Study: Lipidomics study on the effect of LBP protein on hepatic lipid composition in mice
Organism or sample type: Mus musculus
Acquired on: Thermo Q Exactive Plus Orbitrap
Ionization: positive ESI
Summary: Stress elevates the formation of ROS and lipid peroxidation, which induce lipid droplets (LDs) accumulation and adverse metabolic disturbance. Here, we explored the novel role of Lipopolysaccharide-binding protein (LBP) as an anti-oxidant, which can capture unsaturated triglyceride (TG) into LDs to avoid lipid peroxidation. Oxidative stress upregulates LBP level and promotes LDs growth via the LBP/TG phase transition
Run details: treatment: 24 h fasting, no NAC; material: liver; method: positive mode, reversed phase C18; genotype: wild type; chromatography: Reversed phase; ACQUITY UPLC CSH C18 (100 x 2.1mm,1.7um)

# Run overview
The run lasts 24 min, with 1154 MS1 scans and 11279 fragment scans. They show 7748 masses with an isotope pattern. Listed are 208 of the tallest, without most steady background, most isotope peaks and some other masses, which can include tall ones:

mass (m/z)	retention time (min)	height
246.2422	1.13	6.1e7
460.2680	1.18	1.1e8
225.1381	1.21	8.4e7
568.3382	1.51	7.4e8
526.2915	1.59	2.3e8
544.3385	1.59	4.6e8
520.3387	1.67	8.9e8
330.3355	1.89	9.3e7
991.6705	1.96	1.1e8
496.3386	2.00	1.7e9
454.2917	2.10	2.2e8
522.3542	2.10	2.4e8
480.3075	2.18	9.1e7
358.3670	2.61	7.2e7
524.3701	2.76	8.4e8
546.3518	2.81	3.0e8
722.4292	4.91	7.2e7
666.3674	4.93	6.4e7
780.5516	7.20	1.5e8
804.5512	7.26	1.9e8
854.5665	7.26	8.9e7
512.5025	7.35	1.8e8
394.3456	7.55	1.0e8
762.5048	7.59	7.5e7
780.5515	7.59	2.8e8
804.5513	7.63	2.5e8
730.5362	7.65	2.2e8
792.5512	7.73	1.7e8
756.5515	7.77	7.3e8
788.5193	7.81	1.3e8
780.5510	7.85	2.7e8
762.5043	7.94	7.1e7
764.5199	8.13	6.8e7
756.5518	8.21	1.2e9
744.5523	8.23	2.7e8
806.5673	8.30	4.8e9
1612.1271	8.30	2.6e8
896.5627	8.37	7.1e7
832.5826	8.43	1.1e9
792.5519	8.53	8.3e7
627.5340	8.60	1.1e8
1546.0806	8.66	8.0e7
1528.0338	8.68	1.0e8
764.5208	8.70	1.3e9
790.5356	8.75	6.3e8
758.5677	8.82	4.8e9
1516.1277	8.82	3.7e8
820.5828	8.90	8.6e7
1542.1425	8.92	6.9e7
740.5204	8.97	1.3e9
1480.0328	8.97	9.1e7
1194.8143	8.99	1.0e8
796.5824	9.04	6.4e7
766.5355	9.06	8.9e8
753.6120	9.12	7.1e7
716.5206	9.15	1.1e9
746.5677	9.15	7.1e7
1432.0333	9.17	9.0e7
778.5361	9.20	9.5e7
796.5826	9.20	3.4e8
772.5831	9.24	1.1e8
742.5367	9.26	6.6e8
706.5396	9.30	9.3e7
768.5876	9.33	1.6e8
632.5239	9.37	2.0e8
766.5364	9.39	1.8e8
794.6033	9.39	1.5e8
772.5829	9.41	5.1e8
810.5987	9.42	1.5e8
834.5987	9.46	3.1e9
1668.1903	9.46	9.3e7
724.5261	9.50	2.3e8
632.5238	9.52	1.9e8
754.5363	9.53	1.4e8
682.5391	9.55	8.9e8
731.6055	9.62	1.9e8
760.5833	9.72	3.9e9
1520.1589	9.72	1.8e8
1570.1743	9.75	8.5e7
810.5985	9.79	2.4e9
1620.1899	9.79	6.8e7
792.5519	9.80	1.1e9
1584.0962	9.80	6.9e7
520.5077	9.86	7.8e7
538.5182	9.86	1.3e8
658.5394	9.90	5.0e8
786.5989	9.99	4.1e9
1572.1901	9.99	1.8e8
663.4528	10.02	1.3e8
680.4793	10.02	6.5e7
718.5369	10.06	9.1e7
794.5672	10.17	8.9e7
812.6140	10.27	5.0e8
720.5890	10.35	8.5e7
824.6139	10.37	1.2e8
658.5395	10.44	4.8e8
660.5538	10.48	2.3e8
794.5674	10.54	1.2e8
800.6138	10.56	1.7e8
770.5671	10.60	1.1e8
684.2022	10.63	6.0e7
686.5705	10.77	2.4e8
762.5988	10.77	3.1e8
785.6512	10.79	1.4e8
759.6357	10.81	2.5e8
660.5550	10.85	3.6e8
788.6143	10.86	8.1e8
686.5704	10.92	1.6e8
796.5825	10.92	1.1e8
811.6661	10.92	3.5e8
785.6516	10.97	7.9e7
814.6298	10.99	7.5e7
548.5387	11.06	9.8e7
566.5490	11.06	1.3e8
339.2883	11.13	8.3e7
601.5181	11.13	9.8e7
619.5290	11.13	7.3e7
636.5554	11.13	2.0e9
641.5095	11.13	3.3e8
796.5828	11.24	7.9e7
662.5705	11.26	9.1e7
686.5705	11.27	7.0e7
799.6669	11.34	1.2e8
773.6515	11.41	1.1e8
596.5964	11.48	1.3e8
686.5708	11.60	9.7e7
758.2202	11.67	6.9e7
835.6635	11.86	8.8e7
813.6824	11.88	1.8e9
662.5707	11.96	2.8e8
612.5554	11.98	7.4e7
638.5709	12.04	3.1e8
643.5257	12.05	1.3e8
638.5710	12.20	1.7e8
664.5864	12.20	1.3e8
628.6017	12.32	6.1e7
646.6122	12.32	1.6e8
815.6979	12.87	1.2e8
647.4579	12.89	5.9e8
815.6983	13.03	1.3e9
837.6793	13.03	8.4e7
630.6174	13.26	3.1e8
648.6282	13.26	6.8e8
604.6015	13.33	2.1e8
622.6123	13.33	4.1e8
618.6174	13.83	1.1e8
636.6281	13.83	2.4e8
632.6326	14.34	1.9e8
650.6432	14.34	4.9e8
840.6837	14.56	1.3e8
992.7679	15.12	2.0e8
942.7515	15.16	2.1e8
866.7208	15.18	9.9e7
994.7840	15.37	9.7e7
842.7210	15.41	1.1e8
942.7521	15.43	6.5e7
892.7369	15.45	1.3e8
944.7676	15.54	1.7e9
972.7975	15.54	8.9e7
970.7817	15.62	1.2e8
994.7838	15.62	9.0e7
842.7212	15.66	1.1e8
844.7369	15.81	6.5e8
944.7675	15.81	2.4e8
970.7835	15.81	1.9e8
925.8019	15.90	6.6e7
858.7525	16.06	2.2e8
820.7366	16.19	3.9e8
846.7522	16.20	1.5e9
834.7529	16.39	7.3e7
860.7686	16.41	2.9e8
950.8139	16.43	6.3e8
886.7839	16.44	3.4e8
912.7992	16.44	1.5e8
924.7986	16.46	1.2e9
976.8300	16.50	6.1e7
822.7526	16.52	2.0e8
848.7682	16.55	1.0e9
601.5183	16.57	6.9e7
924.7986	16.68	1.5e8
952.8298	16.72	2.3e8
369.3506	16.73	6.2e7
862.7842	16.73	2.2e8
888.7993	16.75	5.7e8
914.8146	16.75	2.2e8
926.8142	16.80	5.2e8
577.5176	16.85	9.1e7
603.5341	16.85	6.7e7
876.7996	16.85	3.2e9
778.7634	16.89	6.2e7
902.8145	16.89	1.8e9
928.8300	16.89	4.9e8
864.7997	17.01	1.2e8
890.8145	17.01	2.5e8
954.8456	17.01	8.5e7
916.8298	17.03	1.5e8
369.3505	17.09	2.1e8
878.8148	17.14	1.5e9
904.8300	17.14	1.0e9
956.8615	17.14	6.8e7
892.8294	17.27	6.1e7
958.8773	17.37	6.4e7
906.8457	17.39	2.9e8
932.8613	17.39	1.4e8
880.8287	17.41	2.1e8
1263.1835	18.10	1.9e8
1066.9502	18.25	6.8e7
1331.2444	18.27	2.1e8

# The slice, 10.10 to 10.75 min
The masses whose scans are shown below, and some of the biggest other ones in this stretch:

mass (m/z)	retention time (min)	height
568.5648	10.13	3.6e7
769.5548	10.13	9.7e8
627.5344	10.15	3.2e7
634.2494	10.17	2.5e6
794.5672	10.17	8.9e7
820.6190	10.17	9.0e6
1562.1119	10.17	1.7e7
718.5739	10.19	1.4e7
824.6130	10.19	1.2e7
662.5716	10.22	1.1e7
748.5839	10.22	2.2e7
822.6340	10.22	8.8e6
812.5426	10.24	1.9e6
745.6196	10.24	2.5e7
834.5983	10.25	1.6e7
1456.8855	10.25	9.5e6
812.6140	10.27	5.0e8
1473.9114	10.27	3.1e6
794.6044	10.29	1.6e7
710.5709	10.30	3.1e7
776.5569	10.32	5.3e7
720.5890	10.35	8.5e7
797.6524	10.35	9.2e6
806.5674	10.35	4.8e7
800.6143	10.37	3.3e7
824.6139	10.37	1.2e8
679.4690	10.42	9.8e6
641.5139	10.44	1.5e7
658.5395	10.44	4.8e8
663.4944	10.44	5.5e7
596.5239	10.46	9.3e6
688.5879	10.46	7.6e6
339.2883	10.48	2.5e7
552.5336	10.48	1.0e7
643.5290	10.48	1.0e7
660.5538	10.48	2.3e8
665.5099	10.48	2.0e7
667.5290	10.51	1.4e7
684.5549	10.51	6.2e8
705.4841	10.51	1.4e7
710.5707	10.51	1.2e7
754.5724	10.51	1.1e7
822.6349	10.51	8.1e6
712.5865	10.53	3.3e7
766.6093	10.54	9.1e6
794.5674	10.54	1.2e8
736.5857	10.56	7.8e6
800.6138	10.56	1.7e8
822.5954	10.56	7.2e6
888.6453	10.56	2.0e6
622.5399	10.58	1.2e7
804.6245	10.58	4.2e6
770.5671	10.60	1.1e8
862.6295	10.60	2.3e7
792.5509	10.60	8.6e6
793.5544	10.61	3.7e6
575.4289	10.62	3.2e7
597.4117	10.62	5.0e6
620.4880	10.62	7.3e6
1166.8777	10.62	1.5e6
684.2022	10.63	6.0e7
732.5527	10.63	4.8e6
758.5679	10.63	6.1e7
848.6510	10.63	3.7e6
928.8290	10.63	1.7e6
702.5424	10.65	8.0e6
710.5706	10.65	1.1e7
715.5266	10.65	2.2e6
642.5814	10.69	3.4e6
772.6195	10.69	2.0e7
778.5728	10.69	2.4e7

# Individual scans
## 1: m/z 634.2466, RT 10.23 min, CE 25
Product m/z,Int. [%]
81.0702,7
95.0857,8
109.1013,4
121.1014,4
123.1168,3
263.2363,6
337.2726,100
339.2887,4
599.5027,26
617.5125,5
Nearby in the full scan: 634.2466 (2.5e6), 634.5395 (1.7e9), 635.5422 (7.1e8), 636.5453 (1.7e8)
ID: By mass alone: 95.0857 C7H11+, 81.0702 C6H9+. The spectrum may be mixed.

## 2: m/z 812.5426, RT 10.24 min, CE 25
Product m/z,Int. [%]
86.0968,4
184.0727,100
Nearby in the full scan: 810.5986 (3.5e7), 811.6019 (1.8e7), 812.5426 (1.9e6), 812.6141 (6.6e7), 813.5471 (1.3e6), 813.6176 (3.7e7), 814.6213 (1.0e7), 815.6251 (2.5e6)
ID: Probably PC 36:5;O2, C44H78NO10P, as [M+H]+. Estimated probability 0.72. The spectrum may be mixed.
Assigned peaks:
- 184.0727 = C5H15NO4P+

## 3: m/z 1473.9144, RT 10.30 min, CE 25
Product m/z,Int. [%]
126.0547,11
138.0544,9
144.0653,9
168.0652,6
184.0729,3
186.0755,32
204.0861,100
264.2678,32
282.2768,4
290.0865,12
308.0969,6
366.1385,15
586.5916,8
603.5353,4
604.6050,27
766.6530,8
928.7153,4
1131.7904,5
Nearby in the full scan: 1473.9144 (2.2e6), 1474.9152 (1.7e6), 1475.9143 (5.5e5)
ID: Best ion formula, uncertain: C71H133N4O27+. Estimated probability 0.57.
Assigned peaks:
- 126.0547 = C6H8NO2+
- 138.0544 = C7H8NO2+
- 144.0653 = C6H10NO3+
- 168.0652 = C8H10NO3+
- 186.0755 = C8H12NO4+
- 204.0861 = C8H14NO5+
- 264.2678 = C18H34N+
- 290.0865 = C11H16NO8+

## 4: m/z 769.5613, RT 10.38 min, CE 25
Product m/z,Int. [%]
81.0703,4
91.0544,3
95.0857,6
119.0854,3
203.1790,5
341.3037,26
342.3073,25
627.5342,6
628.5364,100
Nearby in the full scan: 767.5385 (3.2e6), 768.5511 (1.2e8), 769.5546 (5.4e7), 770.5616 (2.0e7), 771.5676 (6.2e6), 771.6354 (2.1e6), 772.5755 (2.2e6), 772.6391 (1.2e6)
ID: A weak lead: SM 36:1;O2, C41H83N2O6P, [M+K]+. Another ion of the same compound would help confirm this. Estimated probability 0.63.
Assigned peaks:
- 81.0703 = C6H9+
- 95.0857 = C7H11+
- 203.1790 = C15H23+

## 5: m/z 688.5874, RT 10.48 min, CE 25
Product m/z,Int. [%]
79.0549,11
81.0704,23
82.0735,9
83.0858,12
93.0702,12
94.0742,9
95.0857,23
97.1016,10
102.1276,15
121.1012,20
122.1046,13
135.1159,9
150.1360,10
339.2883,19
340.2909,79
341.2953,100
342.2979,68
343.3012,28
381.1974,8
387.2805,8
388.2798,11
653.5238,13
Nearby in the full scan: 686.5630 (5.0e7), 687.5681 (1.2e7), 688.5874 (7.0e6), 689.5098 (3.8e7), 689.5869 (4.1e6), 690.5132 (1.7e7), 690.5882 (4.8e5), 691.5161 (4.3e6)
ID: By mass alone: 121.1012 C9H13+, 102.1276 C6H16N+, 97.1016 C7H13+, 95.0857 C7H11+, 93.0702 C7H9+, 83.0858 C6H11+, 81.0704 C6H9+, 79.0549 C6H7+.

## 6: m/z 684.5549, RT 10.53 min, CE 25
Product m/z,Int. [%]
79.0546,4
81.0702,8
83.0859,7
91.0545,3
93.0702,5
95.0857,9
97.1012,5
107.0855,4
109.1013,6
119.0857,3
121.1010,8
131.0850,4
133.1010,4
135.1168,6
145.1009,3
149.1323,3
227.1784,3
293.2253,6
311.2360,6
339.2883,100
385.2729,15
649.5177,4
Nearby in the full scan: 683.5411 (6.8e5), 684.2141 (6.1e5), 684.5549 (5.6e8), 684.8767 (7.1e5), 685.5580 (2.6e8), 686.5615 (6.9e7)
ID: Level 3: DG 18:1_22:6 | C43H70O5 | [M+NH4]+.
Assigned peaks:
- 81.0702 = C6H9+
- 83.0859 = C6H11+
- 93.0702 = C7H9+
- 95.0857 = C7H11+
- 97.1012 = C7H13+
- 107.0855 = C8H11+
- 109.1013 = C8H13+
- 121.1010 = C9H13+
- 131.0850 = C10H11+
- 135.1168 = C10H15+
- 311.2360 = C22H31O+
- 339.2883 = C21H39O3+
- 385.2729 = C25H37O3+

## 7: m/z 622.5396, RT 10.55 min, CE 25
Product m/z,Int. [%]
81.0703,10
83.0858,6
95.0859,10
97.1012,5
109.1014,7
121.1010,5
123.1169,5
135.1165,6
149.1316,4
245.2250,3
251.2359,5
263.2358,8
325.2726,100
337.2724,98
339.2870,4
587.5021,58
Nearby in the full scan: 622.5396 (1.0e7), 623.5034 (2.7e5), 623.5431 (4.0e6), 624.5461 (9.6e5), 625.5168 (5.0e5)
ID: The fragments point to diacylglycerol: DG 17:1_18:2, C38H68O5, [M+NH4]+. Double-bond positions are not determined.
Assigned peaks:
- 81.0703 = C6H9+
- 83.0858 = C6H11+
- 95.0859 = C7H11+
- 97.1012 = C7H13+
- 109.1014 = C8H13+
- 121.1010 = C9H13+
- 123.1169 = C9H15+
- 135.1165 = C10H15+
- 587.5021 = C38H67O4+ loss of H2O + NH3

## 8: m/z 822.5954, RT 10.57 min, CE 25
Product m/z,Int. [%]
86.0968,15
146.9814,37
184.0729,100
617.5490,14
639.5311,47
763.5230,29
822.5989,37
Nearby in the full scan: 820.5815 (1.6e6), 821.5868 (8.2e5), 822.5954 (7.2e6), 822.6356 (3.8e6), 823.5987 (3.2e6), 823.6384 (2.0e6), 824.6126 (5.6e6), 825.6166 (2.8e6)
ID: Ion formula C45H86NNaO8P+; adduct and structure open. Estimated probability 0.98. Class: Glycerophospholipids. Another ion of the same compound would help confirm this.
Assigned peaks:
- 86.0968 = C5H12N+
- 146.9814 = C2H5NaO4P+
- 763.5230 = C42H77NaO8P+ loss of C3H9N
- 822.5989 = C45H86NNaO8P+ precursor

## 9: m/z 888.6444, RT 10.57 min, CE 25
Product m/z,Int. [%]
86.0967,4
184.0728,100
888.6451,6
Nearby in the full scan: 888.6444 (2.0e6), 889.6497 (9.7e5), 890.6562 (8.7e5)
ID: Lipid PC 44:7 (C52H90NO8P, [M+H]+); chains and positions are not fixed. Estimated probability 1.00.
Assigned peaks:
- 86.0967 = C5H12N+
- 184.0728 = C5H15NO4P+
- 888.6451 = C52H91NO8P+ precursor

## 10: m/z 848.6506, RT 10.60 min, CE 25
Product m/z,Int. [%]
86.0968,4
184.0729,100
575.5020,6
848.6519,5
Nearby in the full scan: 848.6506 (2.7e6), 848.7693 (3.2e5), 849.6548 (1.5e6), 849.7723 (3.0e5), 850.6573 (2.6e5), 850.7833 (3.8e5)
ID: Lipid: PC O-42:6 (C50H90NO7P, [M+H]+). Only the total of carbons and double bonds is known.
Assigned peaks:
- 86.0968 = C5H12N+
- 184.0729 = C5H15NO4P+
- 575.5020 = C37H67O4+
- 848.6519 = C50H91NO7P+ precursor

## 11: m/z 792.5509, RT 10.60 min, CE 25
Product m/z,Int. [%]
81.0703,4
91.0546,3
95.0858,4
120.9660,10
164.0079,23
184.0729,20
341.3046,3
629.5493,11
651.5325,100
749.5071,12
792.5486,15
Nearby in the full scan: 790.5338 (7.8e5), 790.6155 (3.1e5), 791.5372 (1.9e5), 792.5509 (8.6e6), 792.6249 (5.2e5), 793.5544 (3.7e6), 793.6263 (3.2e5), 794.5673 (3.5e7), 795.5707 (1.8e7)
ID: Best ion formula, uncertain: C43H80NNaO8P+. Estimated probability 0.82.
Assigned peaks:
- 95.0858 = C7H11+
- 164.0079 = C2H8NNaO4P+
- 651.5325 = C41H72NaO4+
- 749.5071 = C41H75NaO8P+ loss of C2H5N
- 792.5486 = C43H80NNaO8P+ precursor

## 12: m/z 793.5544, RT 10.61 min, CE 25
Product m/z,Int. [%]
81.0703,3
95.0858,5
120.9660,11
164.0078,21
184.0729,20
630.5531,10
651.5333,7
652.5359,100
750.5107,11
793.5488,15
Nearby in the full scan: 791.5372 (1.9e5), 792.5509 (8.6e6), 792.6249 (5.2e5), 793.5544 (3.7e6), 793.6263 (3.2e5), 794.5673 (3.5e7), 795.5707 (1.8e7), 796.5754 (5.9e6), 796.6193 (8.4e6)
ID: Ion formula C45H79NO8P+; adduct and structure open. What was isolated is the M+1 isotope of that ion. Estimated probability 0.97.

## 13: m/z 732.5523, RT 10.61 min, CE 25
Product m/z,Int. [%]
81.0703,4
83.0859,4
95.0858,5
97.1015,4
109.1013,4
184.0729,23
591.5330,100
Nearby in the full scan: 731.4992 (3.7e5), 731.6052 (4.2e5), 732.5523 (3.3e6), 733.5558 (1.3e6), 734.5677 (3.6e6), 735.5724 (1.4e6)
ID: Ion formula C40H79NO8P+; adduct and structure open. Estimated probability 1.00. Class: Glycerophospholipids.
Assigned peaks:
- 81.0703 = C6H9+
- 95.0858 = C7H11+
- 184.0729 = C5H15NO4P+
- 591.5330 = C38H71O4+

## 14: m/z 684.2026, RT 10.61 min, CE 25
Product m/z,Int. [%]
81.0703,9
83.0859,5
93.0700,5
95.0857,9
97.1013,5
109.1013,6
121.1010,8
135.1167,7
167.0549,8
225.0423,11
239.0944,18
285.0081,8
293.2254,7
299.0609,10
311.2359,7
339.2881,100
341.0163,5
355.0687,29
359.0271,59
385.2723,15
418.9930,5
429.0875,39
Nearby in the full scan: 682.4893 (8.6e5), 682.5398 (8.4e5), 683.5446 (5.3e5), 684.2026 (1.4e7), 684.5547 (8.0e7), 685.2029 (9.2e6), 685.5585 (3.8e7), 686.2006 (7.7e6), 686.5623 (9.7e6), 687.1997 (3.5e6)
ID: Likely siloxane background ion. A better scan would help confirm this. Estimated probability 0.93. The spectrum may be mixed.

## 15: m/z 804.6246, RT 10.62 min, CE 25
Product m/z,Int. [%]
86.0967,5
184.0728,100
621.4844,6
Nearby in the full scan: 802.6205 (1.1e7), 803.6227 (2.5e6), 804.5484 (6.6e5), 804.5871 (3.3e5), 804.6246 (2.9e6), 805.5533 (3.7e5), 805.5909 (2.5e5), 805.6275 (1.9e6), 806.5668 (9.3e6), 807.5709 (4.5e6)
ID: A weak lead: PC O-40:5, C48H88NO7P, [M+H-H2O]+. Another ion of the same compound would help confirm this. Estimated probability 0.53.
Assigned peaks:
- 86.0967 = C5H12N+
- 184.0728 = C5H15NO4P+

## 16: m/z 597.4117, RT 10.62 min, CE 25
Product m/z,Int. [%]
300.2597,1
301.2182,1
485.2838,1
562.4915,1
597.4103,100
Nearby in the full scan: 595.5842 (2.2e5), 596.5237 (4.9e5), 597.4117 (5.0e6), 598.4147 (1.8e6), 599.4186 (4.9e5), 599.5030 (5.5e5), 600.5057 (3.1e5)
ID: Ion formula C35H58NaO6+; adduct and structure open. Another ion of the same compound would help confirm this.

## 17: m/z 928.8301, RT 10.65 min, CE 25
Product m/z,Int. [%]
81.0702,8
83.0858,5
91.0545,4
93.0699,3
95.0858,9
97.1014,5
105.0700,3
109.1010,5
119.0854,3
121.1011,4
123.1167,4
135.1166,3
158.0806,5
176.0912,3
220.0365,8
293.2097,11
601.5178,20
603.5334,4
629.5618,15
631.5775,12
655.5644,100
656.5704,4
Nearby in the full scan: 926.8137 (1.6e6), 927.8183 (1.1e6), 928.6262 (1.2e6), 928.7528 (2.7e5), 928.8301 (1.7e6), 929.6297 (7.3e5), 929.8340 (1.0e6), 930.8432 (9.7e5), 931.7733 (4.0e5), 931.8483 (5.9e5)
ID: Level 3: TG 56:4 | C59H106O6 | [M+NH4]+.
Assigned peaks:
- 81.0702 = C6H9+
- 83.0858 = C6H11+
- 91.0545 = C7H7+
- 95.0858 = C7H11+
- 97.1014 = C7H13+
- 109.1010 = C8H13+
- 121.1011 = C9H13+
- 123.1167 = C9H15+
- 158.0806 = C7H12NO3+
- 601.5178 = C39H69O4+
- 603.5334 = C39H71O4+
- 655.5644 = C43H75O4+

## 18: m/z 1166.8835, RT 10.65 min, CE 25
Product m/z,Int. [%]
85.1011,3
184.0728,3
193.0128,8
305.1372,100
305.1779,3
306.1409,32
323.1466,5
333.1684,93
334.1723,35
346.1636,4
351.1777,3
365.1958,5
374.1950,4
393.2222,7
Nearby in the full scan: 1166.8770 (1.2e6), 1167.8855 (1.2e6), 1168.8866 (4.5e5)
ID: Best ion formula, uncertain: C70H120NO12+. Another ion of the same compound would help confirm this.

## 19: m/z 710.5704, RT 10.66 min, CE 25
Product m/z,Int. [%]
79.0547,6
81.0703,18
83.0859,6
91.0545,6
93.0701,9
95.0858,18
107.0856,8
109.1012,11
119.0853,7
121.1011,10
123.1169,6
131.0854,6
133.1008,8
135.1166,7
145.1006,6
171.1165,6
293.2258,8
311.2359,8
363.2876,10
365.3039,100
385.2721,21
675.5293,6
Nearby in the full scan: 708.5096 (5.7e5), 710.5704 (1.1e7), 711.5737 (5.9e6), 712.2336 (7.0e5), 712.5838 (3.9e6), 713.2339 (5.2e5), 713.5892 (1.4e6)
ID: Ion C45H76NO5+, likely [M+NH4]+ of C45H72O5; structure open. Estimated probability 0.97. Class: Glycerolipids.
Assigned peaks:
- 79.0547 = C6H7+
- 81.0703 = C6H9+
- 83.0859 = C6H11+
- 91.0545 = C7H7+
- 93.0701 = C7H9+
- 95.0858 = C7H11+
- 107.0856 = C8H11+
- 109.1012 = C8H13+
- 119.0853 = C9H11+
- 121.1011 = C9H13+
- 123.1169 = C9H15+
- 131.0854 = C10H11+
- 133.1008 = C10H13+
- 135.1166 = C10H15+
- 145.1006 = C11H13+
- 171.1165 = C13H15+
- 293.2258 = C22H29+
- 365.3039 = C23H41O3+

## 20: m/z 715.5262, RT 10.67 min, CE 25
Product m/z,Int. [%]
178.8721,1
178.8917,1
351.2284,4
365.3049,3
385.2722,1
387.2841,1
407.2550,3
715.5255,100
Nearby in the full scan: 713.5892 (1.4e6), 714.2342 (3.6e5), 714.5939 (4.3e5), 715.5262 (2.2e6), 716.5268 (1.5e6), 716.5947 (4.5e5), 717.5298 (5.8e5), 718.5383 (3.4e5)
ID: Comes out with scan 19, and together they fit one molecule, C45H72O5, as [M+NH4]+ there and [M+Na]+ here. That would make the ion C45H72NaO5+.
Assigned peaks:
- 351.2284 = C22H32NaO2+
- 365.3049 = C23H41O3+
- 385.2722 = C23H38NaO3+
- 407.2550 = C25H36NaO3+
- 715.5255 = C45H72NaO5+ precursor

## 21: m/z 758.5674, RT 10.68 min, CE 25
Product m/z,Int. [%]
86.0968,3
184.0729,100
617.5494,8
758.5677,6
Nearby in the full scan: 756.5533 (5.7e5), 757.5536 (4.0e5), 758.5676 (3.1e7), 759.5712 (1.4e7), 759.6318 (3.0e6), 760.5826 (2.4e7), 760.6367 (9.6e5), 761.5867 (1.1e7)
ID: Ion formula C42H81NO8P+; adduct and structure open. Estimated probability 1.00. Class: Glycerophospholipids.
Assigned peaks:
- 184.0729 = C5H15NO4P+
- 617.5494 = C40H73O4+
- 758.5677 = C42H81NO8P+ precursor

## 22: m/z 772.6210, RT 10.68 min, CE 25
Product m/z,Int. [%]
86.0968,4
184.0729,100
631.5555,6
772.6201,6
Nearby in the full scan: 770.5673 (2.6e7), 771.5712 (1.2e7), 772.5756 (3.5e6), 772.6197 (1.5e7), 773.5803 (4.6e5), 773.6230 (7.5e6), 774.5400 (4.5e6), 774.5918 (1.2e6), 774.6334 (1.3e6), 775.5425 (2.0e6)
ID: Lipid PC O-36:2 (C44H86NO7P, [M+H]+); chains and positions are not fixed. Estimated probability 0.99.
Assigned peaks:
- 184.0729 = C5H15NO4P+
- 772.6201 = C44H87NO7P+ precursor

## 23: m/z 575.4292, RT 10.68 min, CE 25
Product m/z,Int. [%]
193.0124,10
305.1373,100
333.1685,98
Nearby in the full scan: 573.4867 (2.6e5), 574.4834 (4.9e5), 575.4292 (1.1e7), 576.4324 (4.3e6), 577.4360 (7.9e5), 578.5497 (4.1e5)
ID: Best ion formula, uncertain: C35H59O6+. This spectrum alone may not be enough to confirm it.

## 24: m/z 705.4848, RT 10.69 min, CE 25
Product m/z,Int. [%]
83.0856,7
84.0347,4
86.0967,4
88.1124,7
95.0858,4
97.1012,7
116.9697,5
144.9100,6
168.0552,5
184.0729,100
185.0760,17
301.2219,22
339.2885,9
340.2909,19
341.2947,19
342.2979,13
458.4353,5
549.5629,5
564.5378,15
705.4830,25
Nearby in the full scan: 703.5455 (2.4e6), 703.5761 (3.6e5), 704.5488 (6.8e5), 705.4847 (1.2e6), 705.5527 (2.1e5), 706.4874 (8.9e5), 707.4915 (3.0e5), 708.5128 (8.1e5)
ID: Elutes with scan 6, and the two masses fit one molecule, C43H70O5, as [M+NH4]+ there and [M+K]+ here. Going by this scan only: By mass alone: 97.1012 C7H13+, 88.1124 C5H14N+, 83.0856 C6H11+.

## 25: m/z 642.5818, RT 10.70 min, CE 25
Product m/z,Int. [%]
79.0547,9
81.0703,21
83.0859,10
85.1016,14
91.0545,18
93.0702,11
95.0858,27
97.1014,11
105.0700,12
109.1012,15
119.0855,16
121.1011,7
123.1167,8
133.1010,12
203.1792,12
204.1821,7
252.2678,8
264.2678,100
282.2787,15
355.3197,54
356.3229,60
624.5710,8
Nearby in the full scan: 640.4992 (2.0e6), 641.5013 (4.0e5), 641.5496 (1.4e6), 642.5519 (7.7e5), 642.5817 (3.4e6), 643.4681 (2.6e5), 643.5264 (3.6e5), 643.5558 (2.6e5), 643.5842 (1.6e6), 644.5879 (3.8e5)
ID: By mass alone: 133.1010 C10H13+, 123.1167 C9H15+, 121.1011 C9H13+, 119.0855 C9H11+, 109.1012 C8H13+, 105.0700 C8H9+, 97.1014 C7H13+, 95.0858 C7H11+, 93.0702 C7H9+, 91.0545 C7H7+, 85.1016 C6H13+, 83.0859 C6H11+, 81.0703 C6H9+, 79.0547 C6H7+. Commonly read as 91.0545 (benzyl or tropylium), though other structures fit.

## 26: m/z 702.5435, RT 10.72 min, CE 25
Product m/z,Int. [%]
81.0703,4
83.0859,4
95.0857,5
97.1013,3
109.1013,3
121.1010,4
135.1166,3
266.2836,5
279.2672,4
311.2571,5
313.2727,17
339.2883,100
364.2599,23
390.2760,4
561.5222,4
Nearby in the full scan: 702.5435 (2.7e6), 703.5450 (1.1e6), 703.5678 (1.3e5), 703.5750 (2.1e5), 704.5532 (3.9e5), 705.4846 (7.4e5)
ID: Ion formula C39H77NO7P+; adduct and structure open.

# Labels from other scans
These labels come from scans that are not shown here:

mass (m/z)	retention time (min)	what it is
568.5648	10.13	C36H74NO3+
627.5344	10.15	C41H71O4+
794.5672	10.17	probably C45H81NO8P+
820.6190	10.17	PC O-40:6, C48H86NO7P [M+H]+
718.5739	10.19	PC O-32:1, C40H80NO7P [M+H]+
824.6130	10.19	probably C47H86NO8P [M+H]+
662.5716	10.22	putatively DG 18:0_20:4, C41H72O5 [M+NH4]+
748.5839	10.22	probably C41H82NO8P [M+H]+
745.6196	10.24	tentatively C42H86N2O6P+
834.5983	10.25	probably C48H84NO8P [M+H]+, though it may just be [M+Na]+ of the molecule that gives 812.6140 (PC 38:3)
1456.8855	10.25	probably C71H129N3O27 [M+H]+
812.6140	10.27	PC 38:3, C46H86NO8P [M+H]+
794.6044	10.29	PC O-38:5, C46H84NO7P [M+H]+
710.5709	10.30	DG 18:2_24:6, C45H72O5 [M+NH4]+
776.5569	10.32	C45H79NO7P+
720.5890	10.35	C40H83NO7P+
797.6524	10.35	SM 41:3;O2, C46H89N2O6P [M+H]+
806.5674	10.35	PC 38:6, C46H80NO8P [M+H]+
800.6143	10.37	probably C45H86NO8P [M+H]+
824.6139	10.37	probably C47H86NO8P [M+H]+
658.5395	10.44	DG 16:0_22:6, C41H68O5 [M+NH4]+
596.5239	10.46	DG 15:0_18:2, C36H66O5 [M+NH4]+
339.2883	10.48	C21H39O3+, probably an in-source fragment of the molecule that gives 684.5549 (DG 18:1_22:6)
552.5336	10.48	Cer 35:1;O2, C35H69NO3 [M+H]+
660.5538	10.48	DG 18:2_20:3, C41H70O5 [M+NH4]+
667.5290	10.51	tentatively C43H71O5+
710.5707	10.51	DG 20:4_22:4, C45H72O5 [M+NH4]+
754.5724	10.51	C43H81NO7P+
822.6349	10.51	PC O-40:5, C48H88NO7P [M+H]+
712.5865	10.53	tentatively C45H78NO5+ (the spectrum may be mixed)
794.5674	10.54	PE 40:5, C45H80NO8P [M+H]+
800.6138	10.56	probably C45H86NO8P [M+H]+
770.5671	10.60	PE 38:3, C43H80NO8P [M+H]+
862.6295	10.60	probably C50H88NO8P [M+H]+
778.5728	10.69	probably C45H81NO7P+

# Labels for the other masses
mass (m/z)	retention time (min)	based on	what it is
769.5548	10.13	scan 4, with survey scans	probably an isotope peak of 768.5521, and not the ion that its scan alone suggests
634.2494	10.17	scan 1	unknown
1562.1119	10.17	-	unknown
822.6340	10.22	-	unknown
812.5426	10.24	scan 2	likely PC 36:5;O2, C44H78NO10P [M+H]+ (the spectrum may be mixed)
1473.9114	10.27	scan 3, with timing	probably [M+NH4]+ of the molecule that gives 1456.8855 (C71H129N3O27)
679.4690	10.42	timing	probably [M+K]+ of the molecule that gives 658.5395 (DG 16:0_22:6)
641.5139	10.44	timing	probably [M+H]+ of the molecule that gives 658.5395 (DG 16:0_22:6)
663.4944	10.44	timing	probably [M+Na]+ of the molecule that gives 658.5395 (DG 16:0_22:6)
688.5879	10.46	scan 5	unknown
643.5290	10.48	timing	probably [M+H]+ of the molecule that gives 660.5538 (DG 18:2_20:3)
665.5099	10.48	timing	probably [M+Na]+ of the molecule that gives 660.5538 (DG 18:2_20:3)
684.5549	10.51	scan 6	DG 18:1_22:6, C43H70O5 [M+NH4]+
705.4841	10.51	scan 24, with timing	probably [M+K]+ of the molecule that gives 684.5549 (DG 18:1_22:6)
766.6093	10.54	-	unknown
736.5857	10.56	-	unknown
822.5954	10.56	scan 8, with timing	probably [M+Na]+ of the molecule that gives 800.6138 (C45H86NO8P)
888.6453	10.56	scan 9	PC 44:7, C52H90NO8P [M+H]+
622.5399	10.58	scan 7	DG 17:1_18:2, C38H68O5 [M+NH4]+
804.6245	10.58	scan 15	tentatively PC O-40:5, C48H88NO7P [M+H-H2O]+
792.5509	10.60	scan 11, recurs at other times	tentatively C43H80NNaO8P+ (perhaps background, or a peak's tail)
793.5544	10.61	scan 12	perhaps an isotope peak of C45H79NO8P+
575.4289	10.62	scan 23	tentatively C35H59O6+, which with 597.4117 and 1166.8777 fits [M+H]+ of C35H58O6
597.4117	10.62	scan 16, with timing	probably [M+Na]+ of the molecule that gives 575.4289 (tentatively C35H58O6)
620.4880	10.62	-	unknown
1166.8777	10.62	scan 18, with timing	probably [2M+NH4]+ of the molecule that gives 575.4289 (tentatively C35H58O6)
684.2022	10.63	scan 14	probably a siloxane background ion
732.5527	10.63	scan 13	C40H79NO8P+
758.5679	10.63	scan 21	C42H81NO8P+
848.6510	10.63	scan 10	PC O-42:6, C50H90NO7P [M+H]+
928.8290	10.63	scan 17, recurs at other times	TG 56:4, C59H106O6 [M+NH4]+ (perhaps background, or a peak's tail)
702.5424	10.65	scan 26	probably C39H77NO7P+
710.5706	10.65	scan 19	probably C45H72O5 [M+NH4]+
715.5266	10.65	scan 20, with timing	probably [M+Na]+ of the molecule that gives 710.5706 (C45H72O5)
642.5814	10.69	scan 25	unknown
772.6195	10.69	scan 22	PC O-36:2, C44H86NO7P [M+H]+

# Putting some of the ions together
- At 10.25 min, 2 masses probably come from one molecule, C71H129N3O27: 1456.8855 [M+H]+ and 1473.9114 [M+NH4]+.
- At 10.44 min, 4 masses probably come from one molecule, DG 16:0_22:6 (C41H68O5): 658.5395 [M+NH4]+, 641.5139 [M+H]+, 663.4944 [M+Na]+ and 679.4690 [M+K]+.
- At 10.48 min, 3 masses probably come from one molecule, DG 18:2_20:3 (C41H70O5): 660.5538 [M+NH4]+, 643.5290 [M+H]+ and 665.5099 [M+Na]+.
- At 10.51 min, 3 masses probably come from one molecule, DG 18:1_22:6 (C43H70O5): 684.5549 [M+NH4]+, 705.4841 [M+K]+ and 339.2883 fragment.
- At 10.56 min, 2 masses probably come from one molecule, C45H86NO8P: 800.6138 [M+H]+ and 822.5954 [M+Na]+.
- At 10.62 min, 3 masses probably come from one molecule, C35H58O6: 575.4289 [M+H]+, 597.4117 [M+Na]+ and 1166.8777 [2M+NH4]+.
- At 10.65 min, 2 masses probably come from one molecule, C45H72O5: 710.5706 [M+NH4]+ and 715.5266 [M+Na]+.